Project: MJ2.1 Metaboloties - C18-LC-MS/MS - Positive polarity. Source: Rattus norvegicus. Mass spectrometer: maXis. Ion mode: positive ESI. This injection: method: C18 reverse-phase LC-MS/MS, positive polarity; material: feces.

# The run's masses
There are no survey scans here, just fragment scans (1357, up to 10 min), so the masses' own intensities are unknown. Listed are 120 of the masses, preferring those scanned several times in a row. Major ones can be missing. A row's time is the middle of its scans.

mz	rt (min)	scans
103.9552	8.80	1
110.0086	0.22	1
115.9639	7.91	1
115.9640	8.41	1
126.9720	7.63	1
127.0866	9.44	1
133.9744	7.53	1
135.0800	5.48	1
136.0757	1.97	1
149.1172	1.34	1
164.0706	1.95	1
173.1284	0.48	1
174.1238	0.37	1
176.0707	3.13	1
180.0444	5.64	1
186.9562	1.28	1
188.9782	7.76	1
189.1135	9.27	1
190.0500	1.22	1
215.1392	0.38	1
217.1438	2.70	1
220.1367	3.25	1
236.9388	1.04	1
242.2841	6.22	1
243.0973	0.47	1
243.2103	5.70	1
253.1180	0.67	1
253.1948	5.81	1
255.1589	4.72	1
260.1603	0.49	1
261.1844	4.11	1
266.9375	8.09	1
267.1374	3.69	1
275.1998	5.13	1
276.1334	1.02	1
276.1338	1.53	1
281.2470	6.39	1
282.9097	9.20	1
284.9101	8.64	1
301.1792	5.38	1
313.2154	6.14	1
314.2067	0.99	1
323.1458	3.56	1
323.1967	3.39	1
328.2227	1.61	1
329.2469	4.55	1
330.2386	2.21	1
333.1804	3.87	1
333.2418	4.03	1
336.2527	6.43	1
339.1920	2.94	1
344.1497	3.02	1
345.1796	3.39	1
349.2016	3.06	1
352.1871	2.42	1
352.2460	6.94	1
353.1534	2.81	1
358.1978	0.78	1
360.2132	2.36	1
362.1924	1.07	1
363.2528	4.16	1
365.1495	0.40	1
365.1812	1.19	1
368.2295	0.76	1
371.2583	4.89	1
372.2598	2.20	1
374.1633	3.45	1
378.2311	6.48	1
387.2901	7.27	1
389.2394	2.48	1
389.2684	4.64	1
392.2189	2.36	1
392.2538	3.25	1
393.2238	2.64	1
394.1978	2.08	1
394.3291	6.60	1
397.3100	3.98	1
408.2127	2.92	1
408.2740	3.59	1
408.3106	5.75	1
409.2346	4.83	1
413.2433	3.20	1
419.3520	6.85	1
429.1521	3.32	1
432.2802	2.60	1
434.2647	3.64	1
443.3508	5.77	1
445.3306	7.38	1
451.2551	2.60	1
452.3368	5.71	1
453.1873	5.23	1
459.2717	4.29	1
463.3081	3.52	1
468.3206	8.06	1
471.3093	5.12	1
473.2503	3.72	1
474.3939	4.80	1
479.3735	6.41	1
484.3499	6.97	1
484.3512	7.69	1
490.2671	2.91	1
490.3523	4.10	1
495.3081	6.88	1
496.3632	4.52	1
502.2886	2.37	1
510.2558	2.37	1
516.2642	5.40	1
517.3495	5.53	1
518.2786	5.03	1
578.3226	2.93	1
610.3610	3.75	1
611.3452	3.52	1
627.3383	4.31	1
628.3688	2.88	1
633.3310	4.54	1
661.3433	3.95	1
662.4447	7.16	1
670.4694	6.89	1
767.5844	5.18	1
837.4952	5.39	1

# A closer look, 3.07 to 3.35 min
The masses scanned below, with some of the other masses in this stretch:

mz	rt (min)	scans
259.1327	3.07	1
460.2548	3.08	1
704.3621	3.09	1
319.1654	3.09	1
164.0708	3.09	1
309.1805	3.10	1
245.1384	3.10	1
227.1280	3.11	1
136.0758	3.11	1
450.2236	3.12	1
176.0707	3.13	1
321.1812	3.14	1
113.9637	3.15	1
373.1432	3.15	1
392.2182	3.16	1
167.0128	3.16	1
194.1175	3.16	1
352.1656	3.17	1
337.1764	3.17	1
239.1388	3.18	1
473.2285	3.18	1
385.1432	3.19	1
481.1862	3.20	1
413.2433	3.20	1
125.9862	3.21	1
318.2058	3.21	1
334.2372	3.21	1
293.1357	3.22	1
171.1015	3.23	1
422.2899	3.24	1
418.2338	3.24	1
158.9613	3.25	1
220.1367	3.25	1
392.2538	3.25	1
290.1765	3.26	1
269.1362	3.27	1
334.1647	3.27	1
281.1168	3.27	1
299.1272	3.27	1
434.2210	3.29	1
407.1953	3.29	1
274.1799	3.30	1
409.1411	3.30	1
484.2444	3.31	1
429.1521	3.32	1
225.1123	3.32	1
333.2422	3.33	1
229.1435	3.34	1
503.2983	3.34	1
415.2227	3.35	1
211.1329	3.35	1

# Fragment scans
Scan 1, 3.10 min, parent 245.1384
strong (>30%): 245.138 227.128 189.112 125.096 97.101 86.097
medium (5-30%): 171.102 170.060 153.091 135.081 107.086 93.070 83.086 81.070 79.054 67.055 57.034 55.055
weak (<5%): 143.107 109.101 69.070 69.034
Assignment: Neutral losses: H2O to 227.128, C6H10O5 to 83.086. Fragments with one fitting formula: 171.102 C9H15O3+, 125.096 C8H13O+, 107.086 C8H11+, 97.101 C7H13+, 93.070 C7H9+, 86.097 C5H12N+, 83.086 C6H11+, 81.070 C6H9+, 79.054 C6H7+, 67.055 C5H7+, 57.034 C3H5O+, 55.055 C4H7+. Possible markers: 86.097 (leucine or isoleucine immonium).

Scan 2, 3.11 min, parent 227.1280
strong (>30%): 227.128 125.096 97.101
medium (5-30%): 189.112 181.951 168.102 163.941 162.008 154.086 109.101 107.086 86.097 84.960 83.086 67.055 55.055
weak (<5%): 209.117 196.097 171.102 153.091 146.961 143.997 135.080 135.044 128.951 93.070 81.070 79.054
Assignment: Fragments with one fitting formula: 171.102 C9H15O3+, 125.096 C8H13O+, 109.101 C8H13+, 107.086 C8H11+, 97.101 C7H13+, 93.070 C7H9+, 86.097 C5H12N+, 83.086 C6H11+, 81.070 C6H9+, 79.054 C6H7+, 67.055 C5H7+, 55.055 C4H7+. Possible markers: 86.097 (leucine or isoleucine immonium).

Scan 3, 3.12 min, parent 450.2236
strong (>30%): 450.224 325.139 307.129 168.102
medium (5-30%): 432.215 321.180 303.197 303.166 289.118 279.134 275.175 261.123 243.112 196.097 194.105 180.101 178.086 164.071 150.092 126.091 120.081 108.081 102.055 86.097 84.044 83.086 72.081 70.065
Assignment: Ranked ion formulas (unconfirmed): C22H32N3O7+ 0.73. The first would be C22H31N3O7 as [M+H]+. Assuming C22H32N3O7+: fragment formulas: 432.215 C22H30N3O6+, 325.139 C15H21N2O6+, 321.180 C17H25N2O4+, 307.129 C15H19N2O5+, 303.197 C19H27O3+, 289.118 C15H17N2O4+, 279.134 C14H19N2O4+, 275.175 C16H23N2O2+, 261.123 C14H17N2O3+, 243.112 C14H15N2O2+, 196.097 C10H14NO3+, 180.101 C10H14NO2+, 178.086 C10H12NO2+, 168.102 C9H14NO2+, 164.071 C9H10NO2+, 150.092 C9H12NO+, 126.091 C7H12NO+, 120.081 C8H10N+, 108.081 C7H10N+, 102.055 C4H8NO2+, 86.097 C5H12N+, 84.044 C4H6NO+, 83.086 C6H11+, 72.081 C4H10N+, 70.065 C4H8N+. Neutral losses: H2O to 432.215, C5H7NO3 to 321.180.

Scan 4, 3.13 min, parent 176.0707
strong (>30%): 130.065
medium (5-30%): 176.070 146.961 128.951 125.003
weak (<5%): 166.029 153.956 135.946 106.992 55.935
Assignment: Likely Indole-3-acetic acid, O=C(O)Cc1c[nH]c2ccccc12 (C10H9NO2, [M+H]+).
Peak formulas, by exact mass: 130.065: C9H8N+ indolylmethyl (quinolinium) | 176.070: precursor
Candidates for C10H9NO2 [M+H]+, with the chance of each: Indole-3-acetic acid, O=C(O)Cc1c[nH]c2ccccc12, p=80% | something else, p=20%

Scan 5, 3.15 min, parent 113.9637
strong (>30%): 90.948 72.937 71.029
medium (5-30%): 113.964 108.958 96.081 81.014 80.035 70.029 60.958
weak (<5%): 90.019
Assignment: Reads as iron adduct ion (FeC2H4NO+).

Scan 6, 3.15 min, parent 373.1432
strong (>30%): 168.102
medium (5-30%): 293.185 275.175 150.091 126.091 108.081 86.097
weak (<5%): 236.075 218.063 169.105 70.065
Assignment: Ranked ion formulas (unconfirmed): C16H25N2O6S+ 0.52. The first would be C16H24N2O6S as [M+H]+. Assuming C16H25N2O6S+: assigned product ions: 293.185 C16H25N2O3+, 275.175 C16H23N2O2+, 168.102 C9H14NO2+, 150.091 C9H12NO+, 126.091 C7H12NO+, 108.081 C7H10N+, 86.097 C5H12N+. Neutral losses: SO3 to 293.185.

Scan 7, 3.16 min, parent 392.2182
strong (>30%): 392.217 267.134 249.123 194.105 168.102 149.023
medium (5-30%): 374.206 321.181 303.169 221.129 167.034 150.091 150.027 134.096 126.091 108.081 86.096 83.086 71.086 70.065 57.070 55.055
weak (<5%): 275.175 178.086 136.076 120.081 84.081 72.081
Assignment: Tentative composition C20H30N3O5+.
Peak formulas, by exact mass: 55.055: C4H7+ | 57.070: C4H9+ | 70.065: C4H8N+ | 71.086: C5H11+ | 72.081: C4H10N+ | 83.086: C6H11+ | 84.081: C5H10N+ | 86.096: C5H12N+ | 108.081: C7H10N+ | 126.091: C7H12NO+ | 134.096: C9H12N+ | 149.023: C8H5O3+ | 150.091: C9H12NO+ | 167.034: C8H7O4+ | 168.102: C9H14NO2+ | 194.105: C10H14N2O2+• | 221.129: C12H17N2O2+ | 249.123: C13H17N2O3+ | 267.134: C13H19N2O4+ | 321.181: C17H25N2O4+ (loss of C3H5NO) | 392.217: precursor

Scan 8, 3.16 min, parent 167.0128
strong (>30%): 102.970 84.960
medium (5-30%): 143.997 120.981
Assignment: Likely inorganic or metal-containing ion.

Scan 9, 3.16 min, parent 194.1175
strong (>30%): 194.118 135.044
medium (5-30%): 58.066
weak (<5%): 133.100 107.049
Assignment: Tentatively (4-carboxyphenyl)methyl-trimethylazanium, C[N+](C)(C)Cc1ccc(C(=O)O)cc1 (C11H16NO2, [M]+).
Peak formulas, by exact mass: 58.066: C3H8N+ | 133.100: C10H13+ (loss of CH3NO2) | 135.044: C8H7O2+ (loss of C3H9N) | 194.118: precursor
Candidates for C11H16NO2 [M]+, with the chance of each: (4-carboxyphenyl)methyl-trimethylazanium, C[N+](C)(C)Cc1ccc(C(=O)O)cc1, p=57% | (3-carboxyphenyl)methyl-trimethylazanium, C[N+](C)(C)Cc1cccc(C(=O)O)c1, p=6% | something else, p=37%

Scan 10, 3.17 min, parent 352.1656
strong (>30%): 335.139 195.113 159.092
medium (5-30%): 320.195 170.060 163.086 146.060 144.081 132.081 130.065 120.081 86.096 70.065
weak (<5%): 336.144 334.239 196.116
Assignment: Likely Trp-Phe, NC(Cc1c[nH]c2ccccc12)C(=O)NC(Cc1ccccc1)C(=O)O or a close isomer (C20H21N3O3, [M+H]+). Likely class: Carboxylic acids and derivatives.
Peak formulas, by exact mass: 70.065: C4H8N+ | 86.096: C5H12N+ | 120.081: C8H10N+ | 130.065: C9H8N+ | 132.081: C9H10N+ | 144.081: C10H10N+ | 146.060: C9H8NO+ | 159.092: C10H11N2+ | 163.086: C9H11N2O+ | 170.060: C11H8NO+ | 195.113: C10H15N2O2+ | 335.139: C20H19N2O3+ (loss of NH3)

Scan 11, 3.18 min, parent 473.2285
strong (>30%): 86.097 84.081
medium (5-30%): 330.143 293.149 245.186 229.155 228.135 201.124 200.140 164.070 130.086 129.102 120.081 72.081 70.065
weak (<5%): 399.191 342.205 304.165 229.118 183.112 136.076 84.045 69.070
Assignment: Ranked ion formulas (unconfirmed): C25H33N2O7+ 0.58. Assuming C25H33N2O7+: fragment formulas: 293.149 C15H21N2O4+, 245.186 C12H25N2O3+, 229.155 C11H21N2O3+, 201.124 C9H17N2O3+, 164.070 C9H10NO2+, 130.086 C6H12NO2+, 129.102 C6H13N2O+, 120.081 C8H10N+, 86.097 C5H12N+, 84.081 C5H10N+, 72.081 C4H10N+, 70.065 C4H8N+.

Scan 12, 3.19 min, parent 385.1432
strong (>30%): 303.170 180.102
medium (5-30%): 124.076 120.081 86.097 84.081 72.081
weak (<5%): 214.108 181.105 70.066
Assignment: Ranked ion formulas (unconfirmed): C17H25N2O6S+ 0.29. Fragments with one fitting formula: 120.081 C8H10N+, 86.097 C5H12N+, 84.081 C5H10N+, 72.081 C4H10N+.

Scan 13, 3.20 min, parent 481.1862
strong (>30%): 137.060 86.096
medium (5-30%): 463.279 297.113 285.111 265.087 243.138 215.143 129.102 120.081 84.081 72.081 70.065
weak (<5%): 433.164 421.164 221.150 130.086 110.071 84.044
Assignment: Fragments with one fitting formula: 129.102 C6H13N2O+, 120.081 C8H10N+, 86.096 C5H12N+, 84.081 C5H10N+, 72.081 C4H10N+, 70.065 C4H8N+. Possible markers: 120.081 (phenylalanine immonium), 86.096 (leucine or isoleucine immonium), 70.065 (proline immonium).

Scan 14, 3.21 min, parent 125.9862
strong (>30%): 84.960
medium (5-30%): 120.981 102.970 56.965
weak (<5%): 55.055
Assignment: Reads as calcium adduct ion (CaC3H4NO2+).

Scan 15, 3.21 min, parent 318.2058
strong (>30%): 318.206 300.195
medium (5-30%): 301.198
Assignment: Ion formula C19H28NO3+; adduct and structure open. A better scan would help confirm this.
Peak formulas, by exact mass: 300.195: C19H26NO2+ (loss of H2O) | 318.206: precursor

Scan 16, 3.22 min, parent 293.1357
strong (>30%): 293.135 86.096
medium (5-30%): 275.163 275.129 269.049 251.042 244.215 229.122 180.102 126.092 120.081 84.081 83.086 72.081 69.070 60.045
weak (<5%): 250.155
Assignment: Ranked ion formulas (unconfirmed): C11H21N2O7+ 0.17. Fragments with one fitting formula: 126.092 C7H12NO+, 120.081 C8H10N+, 86.096 C5H12N+, 84.081 C5H10N+, 83.086 C6H11+, 72.081 C4H10N+, 69.070 C5H9+, 60.045 C2H6NO+. Possible markers: 120.081 (phenylalanine immonium), 86.096 (leucine or isoleucine immonium), 84.081 (lysine or pipecolate immonium).

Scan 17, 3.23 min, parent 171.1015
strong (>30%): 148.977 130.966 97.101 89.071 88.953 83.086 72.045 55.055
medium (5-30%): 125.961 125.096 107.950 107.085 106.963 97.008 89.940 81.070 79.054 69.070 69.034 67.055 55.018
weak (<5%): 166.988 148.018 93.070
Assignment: Ion formula C9H15O3+; adduct and structure open. A better scan would help confirm this.

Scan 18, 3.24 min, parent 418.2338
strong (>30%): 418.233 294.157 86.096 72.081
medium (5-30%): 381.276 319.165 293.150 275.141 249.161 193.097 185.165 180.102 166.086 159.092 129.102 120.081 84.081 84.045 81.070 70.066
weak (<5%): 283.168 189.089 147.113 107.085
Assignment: Ranked ion formulas (unconfirmed): C22H32N3O5+ 0.36. Fragments with one fitting formula: 159.092 C10H11N2+, 120.081 C8H10N+, 86.096 C5H12N+, 84.081 C5H10N+, 84.045 C4H6NO+, 81.070 C6H9+, 72.081 C4H10N+, 70.066 C4H8N+. Possible markers: 159.092 (tryptophan immonium), 120.081 (phenylalanine immonium), 86.096 (leucine or isoleucine immonium).

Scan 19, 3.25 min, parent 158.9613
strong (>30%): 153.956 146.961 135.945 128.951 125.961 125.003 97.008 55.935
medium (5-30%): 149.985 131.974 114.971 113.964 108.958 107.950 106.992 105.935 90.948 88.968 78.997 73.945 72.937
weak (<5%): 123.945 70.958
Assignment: Likely salt cluster ion.

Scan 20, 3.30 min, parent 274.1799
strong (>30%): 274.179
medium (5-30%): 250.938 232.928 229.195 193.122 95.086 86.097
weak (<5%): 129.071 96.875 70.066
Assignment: Fragments with one fitting formula: 95.086 C7H11+, 86.097 C5H12N+, 70.066 C4H8N+. Possible markers: 86.097 (leucine or isoleucine immonium).

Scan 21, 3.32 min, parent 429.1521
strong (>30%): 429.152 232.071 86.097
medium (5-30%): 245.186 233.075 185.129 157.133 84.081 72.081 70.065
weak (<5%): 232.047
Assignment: Fragments with one fitting formula: 86.097 C5H12N+, 84.081 C5H10N+, 72.081 C4H10N+, 70.065 C4H8N+. Possible markers: 86.097 (leucine or isoleucine immonium).

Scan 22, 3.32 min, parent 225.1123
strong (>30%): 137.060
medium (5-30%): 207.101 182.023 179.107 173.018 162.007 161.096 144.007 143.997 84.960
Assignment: Likely formula C12H16O4 ([M+H]+, ion C12H17O4+). A better scan would help confirm this.
Peak formulas, by exact mass: 137.060: C8H9O2+ (loss of C4H8O2) | 161.096: C11H13O+ (loss of CH2O2 + H2O) | 179.107: C11H15O2+ (loss of CH2O2) | 207.101: C12H15O3+ (loss of H2O)

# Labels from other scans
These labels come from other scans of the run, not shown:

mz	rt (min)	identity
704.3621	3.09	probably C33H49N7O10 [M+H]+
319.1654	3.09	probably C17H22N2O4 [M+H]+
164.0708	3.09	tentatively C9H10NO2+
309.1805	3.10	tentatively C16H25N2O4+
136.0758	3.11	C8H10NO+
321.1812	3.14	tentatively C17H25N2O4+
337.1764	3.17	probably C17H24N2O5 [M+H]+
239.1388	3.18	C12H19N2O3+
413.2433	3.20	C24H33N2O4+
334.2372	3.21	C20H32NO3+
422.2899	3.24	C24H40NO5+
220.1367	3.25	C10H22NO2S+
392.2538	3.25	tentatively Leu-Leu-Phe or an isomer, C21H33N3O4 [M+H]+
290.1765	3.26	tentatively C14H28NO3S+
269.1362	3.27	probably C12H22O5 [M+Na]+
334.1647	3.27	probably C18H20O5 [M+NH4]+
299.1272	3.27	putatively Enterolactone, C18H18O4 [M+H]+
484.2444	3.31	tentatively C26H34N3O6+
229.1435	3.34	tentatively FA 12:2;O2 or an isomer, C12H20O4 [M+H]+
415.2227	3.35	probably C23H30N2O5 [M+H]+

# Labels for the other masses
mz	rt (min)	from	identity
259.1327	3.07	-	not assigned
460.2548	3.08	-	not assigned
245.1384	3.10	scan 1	not assigned
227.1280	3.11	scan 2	not assigned
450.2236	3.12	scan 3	not assigned
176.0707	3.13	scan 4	likely Indole-3-acetic acid, C10H9NO2 [M+H]+
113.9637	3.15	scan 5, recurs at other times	probably an iron adduct ion (perhaps background, or a peak's tail)
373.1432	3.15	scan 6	not assigned
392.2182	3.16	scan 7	tentatively C20H30N3O5+
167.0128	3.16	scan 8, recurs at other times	probably an inorganic or metal-containing ion (perhaps background, or a peak's tail)
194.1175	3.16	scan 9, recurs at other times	tentatively (4-carboxyphenyl)methyl-trimethylazanium, C11H16NO2 [M]+, usually a lab contaminant (perhaps background, or a peak's tail)
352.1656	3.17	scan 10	likely Trp-Phe or an isomer, C20H21N3O3 [M+H]+
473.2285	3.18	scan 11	not assigned
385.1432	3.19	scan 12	not assigned
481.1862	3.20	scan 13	not assigned
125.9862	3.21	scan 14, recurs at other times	probably a calcium adduct ion (perhaps background, or a peak's tail)
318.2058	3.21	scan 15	probably C19H28NO3+
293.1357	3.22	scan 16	not assigned
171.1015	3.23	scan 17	probably C9H15O3+
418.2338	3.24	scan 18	not assigned
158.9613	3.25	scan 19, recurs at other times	probably a salt cluster ion (perhaps background, or a peak's tail)
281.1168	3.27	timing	probably [M+H-H2O]+ of the molecule that gives 299.1272 (putatively Enterolactone)
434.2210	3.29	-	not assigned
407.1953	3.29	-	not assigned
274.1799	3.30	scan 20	not assigned
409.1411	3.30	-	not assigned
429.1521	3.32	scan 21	not assigned
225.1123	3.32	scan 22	probably C12H16O4 [M+H]+
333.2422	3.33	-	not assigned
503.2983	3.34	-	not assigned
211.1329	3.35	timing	probably [M+H-H2O]+ of the molecule that gives 229.1435 (tentatively FA 12:2;O2 or an isomer)

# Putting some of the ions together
- At 3.27 min, 2 masses probably come from one molecule, putatively Enterolactone (C18H18O4): 299.1272 [M+H]+ and 281.1168 [M+H-H2O]+.
- At 3.34 min, 2 masses probably come from one molecule, tentatively FA 12:2;O2 or an isomer (C12H20O4): 229.1435 [M+H]+ and 211.1329 [M+H-H2O]+.